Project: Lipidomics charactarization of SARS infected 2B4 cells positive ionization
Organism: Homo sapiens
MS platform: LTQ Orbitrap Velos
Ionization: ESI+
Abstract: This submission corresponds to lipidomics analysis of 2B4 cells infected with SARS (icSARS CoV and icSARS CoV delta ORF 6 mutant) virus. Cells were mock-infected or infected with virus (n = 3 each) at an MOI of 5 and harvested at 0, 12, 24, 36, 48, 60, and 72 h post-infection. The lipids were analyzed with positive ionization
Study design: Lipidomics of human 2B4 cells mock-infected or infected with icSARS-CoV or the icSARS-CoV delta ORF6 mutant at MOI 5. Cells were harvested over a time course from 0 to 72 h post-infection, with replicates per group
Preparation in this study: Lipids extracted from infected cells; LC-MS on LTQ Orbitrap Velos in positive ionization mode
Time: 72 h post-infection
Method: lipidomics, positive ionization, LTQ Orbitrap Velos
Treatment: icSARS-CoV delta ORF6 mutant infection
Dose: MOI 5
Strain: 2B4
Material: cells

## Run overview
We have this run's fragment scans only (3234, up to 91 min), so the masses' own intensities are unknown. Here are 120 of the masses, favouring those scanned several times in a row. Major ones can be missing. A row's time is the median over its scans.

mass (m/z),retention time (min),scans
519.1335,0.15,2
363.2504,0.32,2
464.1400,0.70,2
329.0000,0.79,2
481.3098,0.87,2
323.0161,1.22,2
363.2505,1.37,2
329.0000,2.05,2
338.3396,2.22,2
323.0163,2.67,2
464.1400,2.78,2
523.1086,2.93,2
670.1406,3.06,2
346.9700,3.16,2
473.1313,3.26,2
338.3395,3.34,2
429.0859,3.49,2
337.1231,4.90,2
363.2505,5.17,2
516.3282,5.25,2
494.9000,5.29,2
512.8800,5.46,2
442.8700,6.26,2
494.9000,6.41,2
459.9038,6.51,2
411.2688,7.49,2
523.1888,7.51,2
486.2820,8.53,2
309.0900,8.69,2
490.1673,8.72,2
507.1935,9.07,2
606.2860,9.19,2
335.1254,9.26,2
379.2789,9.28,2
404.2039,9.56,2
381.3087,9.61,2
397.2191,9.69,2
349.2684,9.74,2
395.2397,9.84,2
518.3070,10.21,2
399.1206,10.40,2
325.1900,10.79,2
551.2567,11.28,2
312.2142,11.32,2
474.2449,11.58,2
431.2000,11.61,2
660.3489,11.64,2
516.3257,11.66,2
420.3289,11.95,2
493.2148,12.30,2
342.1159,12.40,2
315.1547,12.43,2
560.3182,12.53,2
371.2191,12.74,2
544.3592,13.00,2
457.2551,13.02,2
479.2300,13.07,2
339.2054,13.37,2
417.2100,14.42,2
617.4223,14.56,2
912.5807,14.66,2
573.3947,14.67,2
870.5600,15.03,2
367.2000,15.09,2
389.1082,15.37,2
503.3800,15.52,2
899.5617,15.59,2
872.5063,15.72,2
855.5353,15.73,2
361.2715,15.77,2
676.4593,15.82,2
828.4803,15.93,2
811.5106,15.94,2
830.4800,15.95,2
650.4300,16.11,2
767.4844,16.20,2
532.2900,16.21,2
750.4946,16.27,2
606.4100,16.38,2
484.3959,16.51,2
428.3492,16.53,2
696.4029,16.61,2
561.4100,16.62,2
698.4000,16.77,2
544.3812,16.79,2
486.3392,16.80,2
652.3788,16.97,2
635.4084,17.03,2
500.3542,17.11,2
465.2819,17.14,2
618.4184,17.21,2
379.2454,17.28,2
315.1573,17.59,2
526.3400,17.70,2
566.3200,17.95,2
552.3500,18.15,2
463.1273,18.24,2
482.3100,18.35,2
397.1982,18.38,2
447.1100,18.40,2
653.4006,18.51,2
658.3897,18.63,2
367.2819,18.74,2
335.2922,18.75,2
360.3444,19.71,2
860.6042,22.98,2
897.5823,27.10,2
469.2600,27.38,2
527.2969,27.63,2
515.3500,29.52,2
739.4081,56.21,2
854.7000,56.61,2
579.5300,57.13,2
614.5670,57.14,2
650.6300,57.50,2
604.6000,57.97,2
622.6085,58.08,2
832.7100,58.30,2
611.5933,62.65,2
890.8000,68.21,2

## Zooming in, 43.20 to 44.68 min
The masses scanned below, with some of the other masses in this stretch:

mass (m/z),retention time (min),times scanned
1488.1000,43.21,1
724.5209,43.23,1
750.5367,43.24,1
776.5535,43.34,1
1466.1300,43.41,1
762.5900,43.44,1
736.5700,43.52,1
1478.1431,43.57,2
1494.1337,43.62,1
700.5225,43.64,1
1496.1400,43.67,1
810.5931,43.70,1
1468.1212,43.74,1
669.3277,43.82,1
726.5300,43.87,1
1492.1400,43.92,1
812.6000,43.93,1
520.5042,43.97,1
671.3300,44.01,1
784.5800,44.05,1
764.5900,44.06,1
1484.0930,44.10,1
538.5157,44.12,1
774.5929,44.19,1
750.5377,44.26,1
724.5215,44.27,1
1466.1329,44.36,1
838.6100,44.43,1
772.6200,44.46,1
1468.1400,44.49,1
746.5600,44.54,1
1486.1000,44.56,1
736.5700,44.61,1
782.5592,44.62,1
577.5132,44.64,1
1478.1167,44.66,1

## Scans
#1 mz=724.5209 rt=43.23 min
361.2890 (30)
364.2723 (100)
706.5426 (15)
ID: Best ion formula, uncertain: C41H75NO7P+.

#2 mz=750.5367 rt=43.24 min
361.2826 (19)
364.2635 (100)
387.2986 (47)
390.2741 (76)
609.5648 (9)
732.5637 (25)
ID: The ion is C43H77NO7P+.
Fragment ions: 361.2826 = C20H42O3P+

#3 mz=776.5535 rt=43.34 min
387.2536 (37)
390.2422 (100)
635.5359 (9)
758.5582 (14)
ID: Likely formula C45H78NO7P ([M+H]+, ion C45H79NO7P+). Class: Glycerophospholipids. This scan alone may not settle the call.
Fragment ions: 387.2536 = C24H35O4+

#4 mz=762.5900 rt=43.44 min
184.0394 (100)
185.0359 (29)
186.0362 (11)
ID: Likely formula C42H84NO8P ([M+H]+, ion C42H85NO8P+). Class: Glycerophospholipids. This scan alone may not settle the call.
Fragment ions: 184.0394 = C11H6NO2+

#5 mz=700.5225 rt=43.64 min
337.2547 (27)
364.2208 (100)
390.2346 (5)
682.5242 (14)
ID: Best ion formula, uncertain: C39H75NO7P+. This scan alone may not settle the call.
Fragment ions: 390.2346 = C19H37NO5P+

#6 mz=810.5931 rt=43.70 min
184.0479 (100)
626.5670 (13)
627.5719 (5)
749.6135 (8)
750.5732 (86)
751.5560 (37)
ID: Likely the lipid PC 38:4 (C46H84NO8P, [M+H]+).
Fragment ions: 751.5560 = C44H80O7P+ loss of C2H5NO; 750.5732 = C44H81NO6P+ loss of C2H4O2

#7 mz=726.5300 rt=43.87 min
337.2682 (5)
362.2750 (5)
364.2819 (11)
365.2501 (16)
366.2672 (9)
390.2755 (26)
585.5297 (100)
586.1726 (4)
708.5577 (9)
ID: Best ion formula, uncertain: C41H75NO7P+. What was isolated is the M+2 isotope of that ion.

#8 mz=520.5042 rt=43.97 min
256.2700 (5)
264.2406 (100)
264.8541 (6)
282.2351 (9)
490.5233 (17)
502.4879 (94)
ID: The ion is C34H66NO2+. This scan alone may not settle the call.

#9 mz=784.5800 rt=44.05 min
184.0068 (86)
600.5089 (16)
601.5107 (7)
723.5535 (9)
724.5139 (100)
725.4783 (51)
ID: Best ion formula, uncertain: C44H83NO8P+. This scan alone may not settle the call. Some main peaks are unassigned, so the spectrum may be mixed.

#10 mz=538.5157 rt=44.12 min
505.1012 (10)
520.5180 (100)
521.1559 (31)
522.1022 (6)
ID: Best ion formula, uncertain: C34H68NO3+. This scan alone may not settle the call. Some main peaks are unassigned, so the spectrum may be mixed.

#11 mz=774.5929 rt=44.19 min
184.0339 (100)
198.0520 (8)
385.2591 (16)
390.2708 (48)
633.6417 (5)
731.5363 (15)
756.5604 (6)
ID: Best ion formula, uncertain: C43H85NO8P+. This scan alone may not settle the call.
Fragment ions: 390.2708 = C20H41NO4P+

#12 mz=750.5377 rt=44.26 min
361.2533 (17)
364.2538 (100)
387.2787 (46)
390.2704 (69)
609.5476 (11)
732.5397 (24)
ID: Best ion formula, uncertain: C43H77NO7P+.

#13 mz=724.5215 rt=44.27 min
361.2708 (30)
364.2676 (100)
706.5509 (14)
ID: Best ion formula, uncertain: C41H75NO7P+.

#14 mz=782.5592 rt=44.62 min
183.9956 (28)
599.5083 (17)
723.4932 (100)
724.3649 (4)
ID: Best ion formula, uncertain: C42H82NNaO8P+. Class: Glycerophospholipids.
Fragment ions: 723.4932 = C39H73NaO8P+ loss of C3H9N

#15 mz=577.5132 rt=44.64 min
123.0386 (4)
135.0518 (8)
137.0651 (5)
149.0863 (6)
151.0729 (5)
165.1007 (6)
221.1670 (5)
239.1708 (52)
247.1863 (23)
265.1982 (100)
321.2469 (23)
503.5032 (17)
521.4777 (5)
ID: Best ion formula, uncertain: C37H69O4+. This scan alone may not settle the call.

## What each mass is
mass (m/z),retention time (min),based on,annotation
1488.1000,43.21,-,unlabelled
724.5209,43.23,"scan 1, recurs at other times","tentatively C41H75NO7P+ (perhaps background, or a peak's tail)"
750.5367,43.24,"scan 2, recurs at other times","C43H77NO7P+ (perhaps background, or a peak's tail)"
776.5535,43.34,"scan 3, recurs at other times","probably C45H78NO7P [M+H]+ (perhaps background, or a peak's tail)"
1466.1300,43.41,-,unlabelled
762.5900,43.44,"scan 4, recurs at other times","probably C42H84NO8P [M+H]+ (perhaps background, or a peak's tail)"
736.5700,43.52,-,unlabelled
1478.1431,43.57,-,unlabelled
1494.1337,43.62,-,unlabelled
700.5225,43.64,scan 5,tentatively C39H75NO7P+
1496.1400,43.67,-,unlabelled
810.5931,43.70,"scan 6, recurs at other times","likely PC 38:4, C46H84NO8P [M+H]+ (perhaps background, or a peak's tail)"
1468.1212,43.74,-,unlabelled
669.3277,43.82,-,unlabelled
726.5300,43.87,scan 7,perhaps an isotope peak of C41H75NO7P+
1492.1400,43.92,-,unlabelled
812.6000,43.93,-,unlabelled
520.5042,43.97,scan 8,probably C34H66NO2+
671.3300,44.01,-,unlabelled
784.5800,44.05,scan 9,tentatively C44H83NO8P+ (the spectrum may be mixed)
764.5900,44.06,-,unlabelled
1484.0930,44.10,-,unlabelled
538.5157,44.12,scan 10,tentatively C34H68NO3+ (the spectrum may be mixed)
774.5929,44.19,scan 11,tentatively C43H85NO8P+
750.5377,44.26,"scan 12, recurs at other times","tentatively C43H77NO7P+ (perhaps background, or a peak's tail)"
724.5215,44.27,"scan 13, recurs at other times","tentatively C41H75NO7P+ (perhaps background, or a peak's tail)"
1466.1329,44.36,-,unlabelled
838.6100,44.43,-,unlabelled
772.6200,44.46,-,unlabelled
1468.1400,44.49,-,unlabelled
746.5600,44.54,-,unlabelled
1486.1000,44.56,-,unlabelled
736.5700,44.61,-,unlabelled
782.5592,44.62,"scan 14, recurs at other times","tentatively C42H82NNaO8P+ (perhaps background, or a peak's tail)"
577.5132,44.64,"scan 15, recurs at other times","tentatively C37H69O4+ (perhaps background, or a peak's tail)"
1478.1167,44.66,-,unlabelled